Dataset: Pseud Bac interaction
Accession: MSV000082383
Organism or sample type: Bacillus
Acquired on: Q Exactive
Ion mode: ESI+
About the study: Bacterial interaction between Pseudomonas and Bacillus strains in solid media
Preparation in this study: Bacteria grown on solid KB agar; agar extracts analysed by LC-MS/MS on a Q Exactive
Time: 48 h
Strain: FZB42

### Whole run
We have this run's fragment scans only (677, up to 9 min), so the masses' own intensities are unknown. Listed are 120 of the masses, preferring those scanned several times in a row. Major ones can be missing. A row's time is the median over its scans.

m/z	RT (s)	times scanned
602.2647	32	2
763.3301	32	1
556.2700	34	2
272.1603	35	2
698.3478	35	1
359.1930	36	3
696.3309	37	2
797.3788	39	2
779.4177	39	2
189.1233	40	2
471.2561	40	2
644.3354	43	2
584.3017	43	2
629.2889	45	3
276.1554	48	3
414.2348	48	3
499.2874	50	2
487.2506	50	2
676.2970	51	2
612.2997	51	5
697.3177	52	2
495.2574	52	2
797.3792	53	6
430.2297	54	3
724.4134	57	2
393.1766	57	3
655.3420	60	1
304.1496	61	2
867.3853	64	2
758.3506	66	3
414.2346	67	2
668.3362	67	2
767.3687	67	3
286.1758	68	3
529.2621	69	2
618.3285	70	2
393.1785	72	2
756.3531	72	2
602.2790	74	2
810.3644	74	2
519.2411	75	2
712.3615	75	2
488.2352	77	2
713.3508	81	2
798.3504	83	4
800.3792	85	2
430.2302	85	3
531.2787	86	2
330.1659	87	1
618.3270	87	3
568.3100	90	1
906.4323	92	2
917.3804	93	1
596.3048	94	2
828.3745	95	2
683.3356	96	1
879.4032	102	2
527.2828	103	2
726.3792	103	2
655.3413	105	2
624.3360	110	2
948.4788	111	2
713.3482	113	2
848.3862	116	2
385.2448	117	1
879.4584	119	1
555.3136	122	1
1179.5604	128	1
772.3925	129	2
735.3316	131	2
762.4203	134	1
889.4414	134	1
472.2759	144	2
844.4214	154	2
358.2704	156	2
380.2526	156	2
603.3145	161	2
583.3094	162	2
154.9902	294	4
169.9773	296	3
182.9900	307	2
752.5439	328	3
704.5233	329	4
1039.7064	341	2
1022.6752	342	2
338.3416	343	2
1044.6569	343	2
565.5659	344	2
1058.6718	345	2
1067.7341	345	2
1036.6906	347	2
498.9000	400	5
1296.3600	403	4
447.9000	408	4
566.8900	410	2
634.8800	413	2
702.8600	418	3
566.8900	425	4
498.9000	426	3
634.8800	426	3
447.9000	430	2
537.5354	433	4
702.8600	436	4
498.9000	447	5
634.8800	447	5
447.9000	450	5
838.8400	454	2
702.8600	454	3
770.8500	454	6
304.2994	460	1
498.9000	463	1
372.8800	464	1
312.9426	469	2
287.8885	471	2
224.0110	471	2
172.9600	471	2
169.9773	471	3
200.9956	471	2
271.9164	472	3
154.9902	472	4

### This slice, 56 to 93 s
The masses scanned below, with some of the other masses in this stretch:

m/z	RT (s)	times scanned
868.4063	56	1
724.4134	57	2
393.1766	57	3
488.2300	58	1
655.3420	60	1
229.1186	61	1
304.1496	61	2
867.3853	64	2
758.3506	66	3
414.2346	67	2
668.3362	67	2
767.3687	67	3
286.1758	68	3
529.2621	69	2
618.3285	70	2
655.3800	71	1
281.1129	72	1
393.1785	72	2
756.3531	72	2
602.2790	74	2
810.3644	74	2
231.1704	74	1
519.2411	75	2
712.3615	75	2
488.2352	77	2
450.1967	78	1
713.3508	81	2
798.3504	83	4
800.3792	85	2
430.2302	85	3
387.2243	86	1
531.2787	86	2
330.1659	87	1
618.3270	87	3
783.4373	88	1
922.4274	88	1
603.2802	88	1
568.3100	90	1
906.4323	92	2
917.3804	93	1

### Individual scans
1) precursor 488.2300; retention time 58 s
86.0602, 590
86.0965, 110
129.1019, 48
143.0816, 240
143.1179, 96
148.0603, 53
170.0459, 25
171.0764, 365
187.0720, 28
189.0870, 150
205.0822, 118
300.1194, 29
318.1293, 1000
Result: Low-mass fragments fit 171.0764 C7H11N2O3+, 143.0816 C6H11N2O2+, 86.0965 C5H12N+, 86.0602 C4H8NO+.

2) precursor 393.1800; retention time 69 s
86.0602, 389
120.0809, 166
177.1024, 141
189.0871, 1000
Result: Ranked ion formulas (unconfirmed): C23H25N2O4+ 0.27. Low-mass fragments fit 120.0809 C8H10N+, 86.0602 C4H8NO+. Commonly read as 120.0809 (phenylalanine immonium), though other structures fit.

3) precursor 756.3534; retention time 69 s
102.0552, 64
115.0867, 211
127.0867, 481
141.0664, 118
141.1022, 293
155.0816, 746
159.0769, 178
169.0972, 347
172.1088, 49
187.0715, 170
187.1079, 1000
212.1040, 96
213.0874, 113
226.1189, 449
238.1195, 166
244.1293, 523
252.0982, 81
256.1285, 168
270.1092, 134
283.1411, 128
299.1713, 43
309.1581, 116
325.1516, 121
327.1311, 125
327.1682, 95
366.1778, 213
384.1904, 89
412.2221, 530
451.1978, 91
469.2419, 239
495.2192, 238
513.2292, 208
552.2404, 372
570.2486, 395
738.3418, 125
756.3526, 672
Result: Ion formula probably C31H50N9O13+. (p = 0.56).
Assigned peaks:
  m/z 102.0552 C4H8NO2+
  m/z 115.0867 C5H11N2O+
  m/z 141.0664 C6H9N2O2+
  m/z 141.1022 C7H13N2O+
  m/z 159.0769 C6H11N2O3+
  m/z 169.0972 C8H13N2O2+
  m/z 172.1088 C7H14N3O2+
  m/z 187.0715 C7H11N2O4+
  m/z 187.1079 C8H15N2O3+
  m/z 226.1189 C10H16N3O3+
  m/z 238.1195 C11H16N3O3+
  m/z 256.1285 C11H18N3O4+
  m/z 309.1581 C15H17N8+
  m/z 327.1682 C15H19N8O+
  m/z 570.2486 C18H36N9O12+
  m/z 738.3418 C31H48N9O12+
  m/z 756.3526 C31H50N9O13+ precursor

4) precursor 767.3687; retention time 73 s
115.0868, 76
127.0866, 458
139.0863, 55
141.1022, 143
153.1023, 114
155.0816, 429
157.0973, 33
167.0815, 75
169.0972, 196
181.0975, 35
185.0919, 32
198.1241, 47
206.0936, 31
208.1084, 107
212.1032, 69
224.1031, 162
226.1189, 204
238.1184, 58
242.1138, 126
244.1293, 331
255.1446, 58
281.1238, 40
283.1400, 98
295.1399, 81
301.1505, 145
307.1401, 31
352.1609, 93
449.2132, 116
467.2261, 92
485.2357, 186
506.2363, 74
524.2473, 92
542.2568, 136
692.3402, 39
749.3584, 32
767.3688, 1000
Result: Likely formula C32H50N10O12 ([M+H]+, ion C32H51N10O12+). (p = 0.71).
Chance of each structure for C32H50N10O12 [M+H]+:
  CC(NC(=O)C1CCCN1C(=O)CN)C(=O)NCC(=O)N1CCCC1C(=O)NC(CO)C(=O)NCC(=O)N1CCCC1C(=O)NC(C)C(=O)NCC(=O)O (in silico) (0.12)
  not listed (0.88)
Assigned peaks:
  m/z 115.0868 C5H11N2O+
  m/z 139.0863 C7H11N2O+
  m/z 141.1022 C7H13N2O+
  m/z 153.1023 C8H13N2O+
  m/z 157.0973 C7H13N2O2+
  m/z 167.0815 C8H11N2O2+
  m/z 169.0972 C8H13N2O2+
  m/z 181.0975 C9H13N2O2+
  m/z 185.0919 C8H13N2O3+
  m/z 198.1241 C9H16N3O2+
  m/z 208.1084 C10H14N3O2+
  m/z 212.1032 C9H14N3O3+
  m/z 224.1031 C10H14N3O3+
  m/z 226.1189 C10H16N3O3+
  m/z 238.1184 C11H16N3O3+
  m/z 244.1293 C10H18N3O4+
  m/z 542.2568 C22H36N7O9+
  m/z 749.3584 C32H49N10O11+
  m/z 767.3688 C32H51N10O12+ precursor

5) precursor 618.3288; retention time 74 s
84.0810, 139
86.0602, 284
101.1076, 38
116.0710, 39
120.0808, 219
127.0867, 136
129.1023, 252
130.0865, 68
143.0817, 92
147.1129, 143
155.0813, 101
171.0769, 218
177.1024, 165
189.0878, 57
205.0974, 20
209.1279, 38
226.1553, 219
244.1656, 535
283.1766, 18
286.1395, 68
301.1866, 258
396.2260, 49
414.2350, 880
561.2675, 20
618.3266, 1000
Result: Likely NCCCCC(NC(=O)C1CCCN1C(=O)CNC(=O)C1CC(O)CN1C(=O)C(Cc1ccccc1)NC(=O)CN)C(=O)O or a close isomer (C29H43N7O8, [M+H]+). (p = 0.75). Class: Carboxylic acids and derivatives.
Assigned peaks:
  m/z 84.0810 C5H10N+
  m/z 86.0602 C4H8NO+
  m/z 101.1076 C5H13N2+
  m/z 116.0710 C5H10NO2+
  m/z 120.0808 C8H10N+
  m/z 129.1023 C6H13N2O+
  m/z 130.0865 C6H12NO2+
  m/z 143.0817 C6H11N2O2+
  m/z 147.1129 C6H15N2O2+
  m/z 171.0769 C7H11N2O3+
  m/z 177.1024 C10H13N2O+
  m/z 209.1279 C11H17N2O2+
  m/z 226.1553 C11H20N3O2+
  m/z 244.1656 C11H22N3O3+
  m/z 286.1395 C12H20N3O5+
  m/z 301.1866 C13H25N4O4+
  m/z 414.2350 C18H32N5O6+
  m/z 618.3266 C29H44N7O8+ precursor

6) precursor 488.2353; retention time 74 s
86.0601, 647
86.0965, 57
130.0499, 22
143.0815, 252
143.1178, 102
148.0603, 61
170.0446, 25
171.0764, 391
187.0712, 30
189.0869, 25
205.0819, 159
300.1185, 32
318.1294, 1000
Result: [M+H]+ of C20H33N5O9; a weak lead is CC(C)CC(NC(=O)CN)C(=O)N1CC(O)CC1C(=O)NCC(=O)NC(CCC(=O)O)C(=O)O or something close to it. (p = 0.52). Class: Carboxylic acids and derivatives.
Chance of each structure for C20H33N5O9 [M+H]+:
  CC(C)CC(NC(=O)CN)C(=O)N1CC(O)CC1C(=O)NCC(=O)NC(CCC(=O)O)C(=O)O (0.41)
  CCC(C)C(NC(=O)CN)C(=O)N1CC(O)CC1C(=O)NCC(=O)NC(CCC(=O)O)C(=O)O (in silico) (0.04)
  not listed (0.55)
Assigned peaks:
  m/z 86.0601 C4H8NO+
  m/z 86.0965 C5H12N+
  m/z 143.0815 C6H11N2O2+
  m/z 143.1178 C7H15N2O+
  m/z 148.0603 C5H10NO4+
  m/z 171.0764 C7H11N2O3+
  m/z 205.0819 C7H13N2O5+
  m/z 318.1294 C12H20N3O7+

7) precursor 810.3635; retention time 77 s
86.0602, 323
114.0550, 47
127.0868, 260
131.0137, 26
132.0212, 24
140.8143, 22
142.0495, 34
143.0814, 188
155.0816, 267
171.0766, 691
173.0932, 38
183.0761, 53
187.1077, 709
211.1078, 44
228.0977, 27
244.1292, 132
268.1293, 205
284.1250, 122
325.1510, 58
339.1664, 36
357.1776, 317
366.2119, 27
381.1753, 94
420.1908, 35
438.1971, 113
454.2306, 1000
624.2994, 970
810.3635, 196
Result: Likely formula C34H51N9O14 ([M+H]+, ion C34H52N9O14+). (p = 0.76).
Chance of each structure for C34H51N9O14 [M+H]+:
  CC(NC(=O)C1CCCN1C(=O)CNC(=O)C1CC(O)CN1C(=O)C1CCCN1C(=O)CNC(=O)C1CC(O)CN1C(=O)C(CCC(=O)O)NC(=O)CN)C(=O)O (in silico) (0.14)
  not listed (0.86)
Assigned peaks:
  m/z 86.0602 C4H8NO+
  m/z 114.0550 C5H8NO2+
  m/z 143.0814 C6H11N2O2+
  m/z 171.0766 C7H11N2O3+
  m/z 183.0761 C8H11N2O3+
  m/z 187.1077 C8H15N2O3+
  m/z 211.1078 C10H15N2O3+
  m/z 244.1292 C10H18N3O4+
  m/z 810.3635 C34H52N9O14+ precursor

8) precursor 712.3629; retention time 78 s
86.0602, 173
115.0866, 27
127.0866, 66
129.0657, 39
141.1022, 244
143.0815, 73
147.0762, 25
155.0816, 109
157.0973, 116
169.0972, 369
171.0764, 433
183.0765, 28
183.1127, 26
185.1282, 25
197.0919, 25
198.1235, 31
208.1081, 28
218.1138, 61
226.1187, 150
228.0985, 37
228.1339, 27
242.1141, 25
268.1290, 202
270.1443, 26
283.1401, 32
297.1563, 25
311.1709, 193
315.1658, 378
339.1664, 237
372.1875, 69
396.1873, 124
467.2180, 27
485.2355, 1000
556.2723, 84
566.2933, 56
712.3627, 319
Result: Low-mass fragments fit 171.0764 C7H11N2O3+, 169.0972 C8H13N2O2+, 157.0973 C7H13N2O2+, 143.0815 C6H11N2O2+, 86.0602 C4H8NO+.

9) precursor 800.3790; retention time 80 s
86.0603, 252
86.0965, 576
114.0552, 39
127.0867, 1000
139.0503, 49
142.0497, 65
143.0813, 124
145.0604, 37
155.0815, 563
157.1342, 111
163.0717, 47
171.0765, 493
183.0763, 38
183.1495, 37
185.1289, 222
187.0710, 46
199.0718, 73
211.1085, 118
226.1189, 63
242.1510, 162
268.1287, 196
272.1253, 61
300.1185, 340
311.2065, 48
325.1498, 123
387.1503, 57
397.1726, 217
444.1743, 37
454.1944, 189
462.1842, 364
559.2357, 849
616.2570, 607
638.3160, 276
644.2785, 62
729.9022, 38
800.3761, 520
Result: Likely formula C33H53N9O14 ([M+H]+, ion C33H54N9O14+). (p = 0.78). Class: Polypeptides.
Assigned peaks:
  m/z 86.0603 C4H8NO+
  m/z 86.0965 C5H12N+
  m/z 139.0503 C6H7N2O2+
  m/z 142.0497 C6H8NO3+
  m/z 143.0813 C6H11N2O2+
  m/z 157.1342 C8H17N2O+
  m/z 163.0717 C5H11N2O4+
  m/z 171.0765 C7H11N2O3+
  m/z 185.1289 C9H17N2O2+
  m/z 187.0710 C7H11N2O4+
  m/z 211.1085 C10H15N2O3+
  m/z 226.1189 C10H16N3O3+
  m/z 242.1510 C11H20N3O3+
  m/z 268.1287 C12H18N3O4+
  m/z 300.1185 C12H18N3O6+
  m/z 559.2357 C22H35N6O11+
  m/z 800.3761 C33H54N9O14+ precursor

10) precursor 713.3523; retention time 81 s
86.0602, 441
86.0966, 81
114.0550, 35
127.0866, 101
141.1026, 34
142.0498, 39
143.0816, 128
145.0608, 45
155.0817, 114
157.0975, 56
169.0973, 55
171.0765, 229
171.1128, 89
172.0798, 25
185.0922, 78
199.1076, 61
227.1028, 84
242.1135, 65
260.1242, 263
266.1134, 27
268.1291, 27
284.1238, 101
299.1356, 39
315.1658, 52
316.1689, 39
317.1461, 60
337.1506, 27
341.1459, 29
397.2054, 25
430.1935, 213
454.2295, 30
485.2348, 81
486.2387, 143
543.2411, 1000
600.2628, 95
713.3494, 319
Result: Low-mass fragments fit 171.0765 C7H11N2O3+, 169.0973 C8H13N2O2+, 157.0975 C7H13N2O2+, 143.0816 C6H11N2O2+, 86.0966 C5H12N+, 86.0602 C4H8NO+.

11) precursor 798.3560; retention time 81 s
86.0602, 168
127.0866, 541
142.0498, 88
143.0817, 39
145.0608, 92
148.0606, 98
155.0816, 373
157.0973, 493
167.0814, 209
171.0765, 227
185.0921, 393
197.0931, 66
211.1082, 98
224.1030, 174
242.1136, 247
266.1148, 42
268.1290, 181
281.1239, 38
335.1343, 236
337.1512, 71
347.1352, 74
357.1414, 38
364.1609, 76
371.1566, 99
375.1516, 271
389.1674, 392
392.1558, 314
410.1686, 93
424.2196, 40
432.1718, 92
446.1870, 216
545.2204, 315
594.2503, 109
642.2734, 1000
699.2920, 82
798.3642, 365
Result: Low-mass fragments fit 171.0765 C7H11N2O3+, 157.0973 C7H13N2O2+, 145.0608 C5H9N2O3+, 142.0498 C6H8NO3+, 86.0602 C4H8NO+.

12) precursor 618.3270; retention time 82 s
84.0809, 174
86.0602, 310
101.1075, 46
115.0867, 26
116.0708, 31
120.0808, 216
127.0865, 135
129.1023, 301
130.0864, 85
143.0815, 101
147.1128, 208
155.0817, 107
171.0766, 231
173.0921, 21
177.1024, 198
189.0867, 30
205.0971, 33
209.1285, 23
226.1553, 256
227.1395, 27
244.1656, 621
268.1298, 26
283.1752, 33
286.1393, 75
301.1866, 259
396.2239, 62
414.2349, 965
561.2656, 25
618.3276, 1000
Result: Likely NCCCCC(NC(=O)C1CCCN1C(=O)CNC(=O)C1CC(O)CN1C(=O)C(Cc1ccccc1)NC(=O)CN)C(=O)O or a close isomer (C29H43N7O8, [M+H]+). (p = 0.75). Class: Carboxylic acids and derivatives.
Assigned peaks:
  m/z 84.0809 C5H10N+
  m/z 86.0602 C4H8NO+
  m/z 101.1075 C5H13N2+
  m/z 120.0808 C8H10N+
  m/z 129.1023 C6H13N2O+
  m/z 130.0864 C6H12NO2+
  m/z 143.0815 C6H11N2O2+
  m/z 147.1128 C6H15N2O2+
  m/z 171.0766 C7H11N2O3+
  m/z 177.1024 C10H13N2O+
  m/z 226.1553 C11H20N3O2+
  m/z 244.1656 C11H22N3O3+
  m/z 286.1393 C12H20N3O5+
  m/z 301.1866 C13H25N4O4+
  m/z 396.2239 C18H30N5O5+
  m/z 414.2349 C18H32N5O6+
  m/z 618.3276 C29H44N7O8+ precursor

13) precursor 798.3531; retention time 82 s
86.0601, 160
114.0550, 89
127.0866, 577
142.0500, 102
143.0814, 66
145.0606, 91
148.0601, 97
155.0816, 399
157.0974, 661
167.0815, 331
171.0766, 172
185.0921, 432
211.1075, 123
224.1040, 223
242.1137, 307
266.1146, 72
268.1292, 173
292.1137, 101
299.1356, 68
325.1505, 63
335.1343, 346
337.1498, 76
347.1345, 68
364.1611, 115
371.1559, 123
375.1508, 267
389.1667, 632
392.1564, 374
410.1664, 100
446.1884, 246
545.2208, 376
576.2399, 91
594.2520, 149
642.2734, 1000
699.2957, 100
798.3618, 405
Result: Low-mass fragments fit 171.0766 C7H11N2O3+, 157.0974 C7H13N2O2+, 145.0606 C5H9N2O3+, 143.0814 C6H11N2O2+, 142.0500 C6H8NO3+, 114.0550 C5H8NO2+, 86.0601 C4H8NO+.

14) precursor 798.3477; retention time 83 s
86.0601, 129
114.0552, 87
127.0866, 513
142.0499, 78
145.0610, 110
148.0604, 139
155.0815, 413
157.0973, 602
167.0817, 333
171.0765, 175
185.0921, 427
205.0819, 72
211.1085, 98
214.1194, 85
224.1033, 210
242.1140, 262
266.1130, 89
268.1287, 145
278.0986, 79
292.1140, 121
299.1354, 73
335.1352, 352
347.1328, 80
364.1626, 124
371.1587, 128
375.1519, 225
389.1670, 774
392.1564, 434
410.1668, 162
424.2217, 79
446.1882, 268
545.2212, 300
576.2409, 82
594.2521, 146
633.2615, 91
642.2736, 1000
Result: Low-mass fragments fit 171.0765 C7H11N2O3+, 167.0817 C8H11N2O2+, 157.0973 C7H13N2O2+, 145.0610 C5H9N2O3+, 142.0499 C6H8NO3+, 114.0552 C5H8NO2+, 86.0601 C4H8NO+.

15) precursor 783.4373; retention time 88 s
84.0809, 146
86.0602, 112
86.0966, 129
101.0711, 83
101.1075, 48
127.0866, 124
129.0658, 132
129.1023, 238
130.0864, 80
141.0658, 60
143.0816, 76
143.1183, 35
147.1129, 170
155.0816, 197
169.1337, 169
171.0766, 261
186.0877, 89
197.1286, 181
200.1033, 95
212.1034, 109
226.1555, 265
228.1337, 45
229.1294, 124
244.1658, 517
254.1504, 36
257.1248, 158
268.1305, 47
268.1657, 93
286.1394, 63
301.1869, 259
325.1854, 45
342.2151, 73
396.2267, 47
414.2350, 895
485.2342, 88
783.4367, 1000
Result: Ion formula probably C34H59N10O11+. (p = 0.50).
Assigned peaks:
  m/z 84.0809 C5H10N+
  m/z 86.0602 C4H8NO+
  m/z 86.0966 C5H12N+
  m/z 101.0711 C4H9N2O+
  m/z 101.1075 C5H13N2+
  m/z 129.0658 C5H9N2O2+
  m/z 129.1023 C6H13N2O+
  m/z 130.0864 C6H12NO2+
  m/z 141.0658 C6H9N2O2+
  m/z 143.0816 C6H11N2O2+
  m/z 147.1129 C6H15N2O2+
  m/z 169.1337 C9H17N2O+
  m/z 171.0766 C7H11N2O3+
  m/z 186.0877 C7H12N3O3+
  m/z 197.1286 C10H17N2O2+
  m/z 200.1033 C8H14N3O3+
  m/z 212.1034 C9H14N3O3+
  m/z 226.1555 C11H20N3O2+
  m/z 228.1337 C10H18N3O3+
  m/z 229.1294 C9H17N4O3+
  m/z 244.1658 C11H22N3O3+
  m/z 254.1504 C12H20N3O3+
  m/z 268.1657 C13H22N3O3+
  m/z 286.1394 C12H20N3O5+
  m/z 783.4367 C34H59N10O11+ precursor

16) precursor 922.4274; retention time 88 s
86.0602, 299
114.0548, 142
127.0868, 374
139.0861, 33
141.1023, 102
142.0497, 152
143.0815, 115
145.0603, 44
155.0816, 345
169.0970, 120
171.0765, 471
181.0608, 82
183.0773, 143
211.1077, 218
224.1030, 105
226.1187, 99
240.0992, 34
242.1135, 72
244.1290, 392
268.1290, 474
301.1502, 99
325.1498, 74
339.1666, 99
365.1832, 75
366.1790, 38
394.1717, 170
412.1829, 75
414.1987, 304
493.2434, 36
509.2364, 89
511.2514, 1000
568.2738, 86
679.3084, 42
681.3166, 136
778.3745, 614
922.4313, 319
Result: Likely formula C39H59N11O15 ([M+H]+, ion C39H60N11O15+). (p = 0.75).
Chance of each structure for C39H59N11O15 [M+H]+:
  CC(NC(=O)C1CCCN1C(=O)CNC(=O)C1CC(O)CN1C(=O)C1CCCN1C(=O)CNC(=O)C1CC(O)CN1C(=O)C1CCCN1C(=O)CNC(=O)C(N)CO)C(=O)NCC(=O)O (in silico) (0.10)
  not listed (0.90)
Assigned peaks:
  m/z 86.0602 C4H8NO+
  m/z 114.0548 C5H8NO2+
  m/z 141.1023 C7H13N2O+
  m/z 142.0497 C6H8NO3+
  m/z 143.0815 C6H11N2O2+
  m/z 145.0603 C5H9N2O3+
  m/z 169.0970 C8H13N2O2+
  m/z 171.0765 C7H11N2O3+
  m/z 181.0608 C8H9N2O3+
  m/z 183.0773 C8H11N2O3+
  m/z 211.1077 C10H15N2O3+
  m/z 224.1030 C10H14N3O3+
  m/z 226.1187 C10H16N3O3+
  m/z 242.1135 C10H16N3O4+
  m/z 244.1290 C10H18N3O4+
  m/z 268.1290 C12H18N3O4+
  m/z 922.4313 C39H60N11O15+ precursor

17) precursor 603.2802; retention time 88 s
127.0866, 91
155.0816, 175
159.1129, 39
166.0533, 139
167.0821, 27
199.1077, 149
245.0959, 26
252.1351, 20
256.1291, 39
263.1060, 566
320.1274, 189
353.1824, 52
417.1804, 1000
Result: Likely formula C25H42N6O9S ([M+H]+, ion C25H43N6O9S+). (p = 0.75). Class: Polypeptides.
Assigned peaks:
  m/z 166.0533 C5H12NO3S+
  m/z 199.1077 C9H15N2O3+
  m/z 417.1804 C17H29N4O6S+

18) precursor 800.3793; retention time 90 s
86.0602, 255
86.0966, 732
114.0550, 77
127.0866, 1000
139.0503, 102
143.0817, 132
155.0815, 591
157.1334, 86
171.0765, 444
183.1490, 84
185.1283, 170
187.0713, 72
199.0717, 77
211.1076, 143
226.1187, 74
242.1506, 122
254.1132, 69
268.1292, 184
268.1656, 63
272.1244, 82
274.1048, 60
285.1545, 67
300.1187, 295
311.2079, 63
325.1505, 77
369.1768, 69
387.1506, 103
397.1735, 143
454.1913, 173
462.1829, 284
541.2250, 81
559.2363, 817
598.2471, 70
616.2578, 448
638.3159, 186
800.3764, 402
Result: Likely formula C33H53N9O14 ([M+H]+, ion C33H54N9O14+). (p = 0.78). Class: Polypeptides.
Assigned peaks:
  m/z 86.0602 C4H8NO+
  m/z 86.0966 C5H12N+
  m/z 114.0550 C5H8NO2+
  m/z 139.0503 C6H7N2O2+
  m/z 143.0817 C6H11N2O2+
  m/z 157.1334 C8H17N2O+
  m/z 171.0765 C7H11N2O3+
  m/z 183.1490 C10H19N2O+
  m/z 185.1283 C9H17N2O2+
  m/z 187.0713 C7H11N2O4+
  m/z 211.1076 C10H15N2O3+
  m/z 226.1187 C10H16N3O3+
  m/z 242.1506 C11H20N3O3+
  m/z 254.1132 C11H16N3O4+
  m/z 268.1656 C13H22N3O3+
  m/z 300.1187 C12H18N3O6+
  m/z 800.3764 C33H54N9O14+ precursor

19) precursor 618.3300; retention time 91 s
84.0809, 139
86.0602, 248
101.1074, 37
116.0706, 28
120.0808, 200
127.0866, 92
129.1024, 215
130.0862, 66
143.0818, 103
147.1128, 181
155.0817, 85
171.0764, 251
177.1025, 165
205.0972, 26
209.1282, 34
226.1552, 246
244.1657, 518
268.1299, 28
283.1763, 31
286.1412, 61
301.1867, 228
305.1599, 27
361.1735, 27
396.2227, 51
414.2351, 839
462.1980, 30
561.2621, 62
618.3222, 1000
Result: Low-mass fragments fit 171.0764 C7H11N2O3+, 147.1128 C6H15N2O2+, 143.0818 C6H11N2O2+, 129.1024 C6H13N2O+, 120.0808 C8H10N+, 86.0602 C4H8NO+, 84.0809 C5H10N+. Commonly read as 120.0808 (phenylalanine immonium), 84.0809 (lysine or pipecolate immonium), though other structures fit.

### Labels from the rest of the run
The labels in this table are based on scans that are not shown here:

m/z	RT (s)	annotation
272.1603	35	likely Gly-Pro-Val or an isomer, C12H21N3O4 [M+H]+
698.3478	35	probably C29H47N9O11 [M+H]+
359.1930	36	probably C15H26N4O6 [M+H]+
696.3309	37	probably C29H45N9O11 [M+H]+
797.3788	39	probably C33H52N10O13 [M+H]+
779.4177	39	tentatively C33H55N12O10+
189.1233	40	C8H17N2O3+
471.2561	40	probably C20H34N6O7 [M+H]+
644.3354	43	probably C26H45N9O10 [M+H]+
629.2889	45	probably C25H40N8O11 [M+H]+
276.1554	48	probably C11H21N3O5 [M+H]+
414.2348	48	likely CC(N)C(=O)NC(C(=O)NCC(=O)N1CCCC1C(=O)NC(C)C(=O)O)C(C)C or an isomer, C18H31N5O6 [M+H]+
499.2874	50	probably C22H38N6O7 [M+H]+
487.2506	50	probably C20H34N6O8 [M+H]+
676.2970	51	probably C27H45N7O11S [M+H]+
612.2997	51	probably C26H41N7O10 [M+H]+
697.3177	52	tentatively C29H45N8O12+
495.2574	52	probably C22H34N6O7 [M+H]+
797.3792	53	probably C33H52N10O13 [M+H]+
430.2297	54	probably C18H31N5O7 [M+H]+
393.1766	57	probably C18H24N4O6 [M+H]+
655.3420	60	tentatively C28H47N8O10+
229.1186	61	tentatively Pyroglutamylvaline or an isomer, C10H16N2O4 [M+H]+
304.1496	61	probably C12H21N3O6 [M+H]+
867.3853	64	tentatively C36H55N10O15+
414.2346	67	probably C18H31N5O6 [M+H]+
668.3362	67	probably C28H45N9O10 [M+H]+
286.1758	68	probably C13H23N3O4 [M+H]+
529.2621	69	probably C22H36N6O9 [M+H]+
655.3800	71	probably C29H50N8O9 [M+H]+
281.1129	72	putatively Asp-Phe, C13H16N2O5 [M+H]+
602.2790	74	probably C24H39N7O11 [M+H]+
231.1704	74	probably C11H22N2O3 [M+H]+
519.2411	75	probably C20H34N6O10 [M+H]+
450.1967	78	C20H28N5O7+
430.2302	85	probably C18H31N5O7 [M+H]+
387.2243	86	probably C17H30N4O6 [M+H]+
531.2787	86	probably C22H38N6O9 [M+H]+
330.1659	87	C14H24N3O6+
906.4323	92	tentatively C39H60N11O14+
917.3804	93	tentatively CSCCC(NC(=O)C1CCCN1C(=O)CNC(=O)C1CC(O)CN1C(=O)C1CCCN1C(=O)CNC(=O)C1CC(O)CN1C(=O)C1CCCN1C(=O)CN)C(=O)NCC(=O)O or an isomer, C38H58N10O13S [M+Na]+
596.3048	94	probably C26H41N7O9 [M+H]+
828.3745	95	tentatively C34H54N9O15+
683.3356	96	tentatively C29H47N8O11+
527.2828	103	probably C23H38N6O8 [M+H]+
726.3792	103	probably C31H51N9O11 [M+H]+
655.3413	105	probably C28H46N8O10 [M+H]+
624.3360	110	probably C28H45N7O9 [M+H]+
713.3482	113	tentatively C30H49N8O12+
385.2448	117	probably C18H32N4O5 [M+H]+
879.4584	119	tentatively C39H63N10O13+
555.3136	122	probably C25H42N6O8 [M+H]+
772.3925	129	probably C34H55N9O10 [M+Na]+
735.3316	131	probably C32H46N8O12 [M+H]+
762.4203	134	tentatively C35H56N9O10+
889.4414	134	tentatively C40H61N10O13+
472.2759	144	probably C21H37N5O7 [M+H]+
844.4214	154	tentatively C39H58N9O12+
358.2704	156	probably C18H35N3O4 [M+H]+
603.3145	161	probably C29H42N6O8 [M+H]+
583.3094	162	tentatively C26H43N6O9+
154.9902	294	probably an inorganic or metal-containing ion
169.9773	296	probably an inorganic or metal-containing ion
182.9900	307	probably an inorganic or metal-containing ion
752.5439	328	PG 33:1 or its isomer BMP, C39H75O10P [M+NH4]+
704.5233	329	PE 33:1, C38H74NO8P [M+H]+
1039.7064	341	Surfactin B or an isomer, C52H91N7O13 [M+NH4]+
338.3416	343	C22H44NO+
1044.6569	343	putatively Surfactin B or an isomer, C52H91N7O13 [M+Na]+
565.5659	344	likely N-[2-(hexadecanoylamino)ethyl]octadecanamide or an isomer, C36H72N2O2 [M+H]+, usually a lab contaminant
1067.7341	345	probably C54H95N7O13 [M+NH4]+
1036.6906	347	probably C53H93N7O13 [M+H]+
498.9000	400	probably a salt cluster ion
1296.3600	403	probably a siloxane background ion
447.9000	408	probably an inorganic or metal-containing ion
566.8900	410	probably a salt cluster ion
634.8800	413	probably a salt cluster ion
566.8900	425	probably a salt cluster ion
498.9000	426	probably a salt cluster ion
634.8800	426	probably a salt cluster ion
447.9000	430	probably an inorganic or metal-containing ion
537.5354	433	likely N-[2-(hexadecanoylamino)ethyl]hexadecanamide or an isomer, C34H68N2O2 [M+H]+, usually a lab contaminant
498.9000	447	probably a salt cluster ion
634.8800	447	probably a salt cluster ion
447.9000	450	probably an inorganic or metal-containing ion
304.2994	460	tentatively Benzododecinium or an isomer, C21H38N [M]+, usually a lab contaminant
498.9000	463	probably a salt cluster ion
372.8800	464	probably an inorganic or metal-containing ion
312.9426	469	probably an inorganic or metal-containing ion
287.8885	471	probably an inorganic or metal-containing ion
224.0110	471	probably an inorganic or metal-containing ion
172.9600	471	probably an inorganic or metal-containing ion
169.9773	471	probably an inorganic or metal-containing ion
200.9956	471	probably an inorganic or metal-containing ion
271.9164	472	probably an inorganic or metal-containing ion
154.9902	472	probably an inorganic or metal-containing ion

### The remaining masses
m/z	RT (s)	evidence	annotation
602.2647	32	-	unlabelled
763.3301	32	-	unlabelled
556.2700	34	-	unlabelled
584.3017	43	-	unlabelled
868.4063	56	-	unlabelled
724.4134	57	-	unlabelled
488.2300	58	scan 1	unlabelled
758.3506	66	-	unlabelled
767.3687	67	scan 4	probably C32H50N10O12 [M+H]+
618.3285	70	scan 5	likely NCCCCC(NC(=O)C1CCCN1C(=O)CNC(=O)C1CC(O)CN1C(=O)C(Cc1ccccc1)NC(=O)CN)C(=O)O or an isomer, C29H43N7O8 [M+H]+
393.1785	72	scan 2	unlabelled
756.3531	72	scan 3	tentatively C31H50N9O13+
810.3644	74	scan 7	probably C34H51N9O14 [M+H]+
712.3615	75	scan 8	unlabelled
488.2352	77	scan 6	tentatively CC(C)CC(NC(=O)CN)C(=O)N1CC(O)CC1C(=O)NCC(=O)NC(CCC(=O)O)C(=O)O or an isomer, C20H33N5O9 [M+H]+
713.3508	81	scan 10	unlabelled
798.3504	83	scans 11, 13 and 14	unlabelled
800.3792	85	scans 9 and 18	probably C33H53N9O14 [M+H]+
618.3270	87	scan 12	likely NCCCCC(NC(=O)C1CCCN1C(=O)CNC(=O)C1CC(O)CN1C(=O)C(Cc1ccccc1)NC(=O)CN)C(=O)O or an isomer, C29H43N7O8 [M+H]+
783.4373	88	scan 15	tentatively C34H59N10O11+
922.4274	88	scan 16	probably C39H59N11O15 [M+H]+
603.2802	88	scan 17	probably C25H42N6O9S [M+H]+
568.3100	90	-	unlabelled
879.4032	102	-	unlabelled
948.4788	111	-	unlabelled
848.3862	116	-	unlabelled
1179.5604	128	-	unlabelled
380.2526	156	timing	probably [M+Na]+ of the molecule that gives 358.2704 (C18H35N3O4)
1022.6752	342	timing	probably [M+H]+ of the molecule that gives 1044.6569 (putatively Surfactin B or an isomer)
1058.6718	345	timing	probably [M+Na]+ of the molecule that gives 1036.6906 (C53H93N7O13)
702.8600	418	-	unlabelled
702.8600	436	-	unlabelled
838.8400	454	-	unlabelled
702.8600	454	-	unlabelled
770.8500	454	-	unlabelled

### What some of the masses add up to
- At 156 s, 2 masses probably come from one molecule, C18H35N3O4: 358.2704 [M+H]+ and 380.2526 [M+Na]+.
- At 343 s, 2 masses probably come from one molecule, putatively Surfactin B or an isomer (C52H91N7O13): 1044.6569 [M+Na]+ and 1022.6752 [M+H]+.
- At 347 s, 2 masses probably come from one molecule, C53H93N7O13: 1036.6906 [M+H]+ and 1058.6718 [M+Na]+.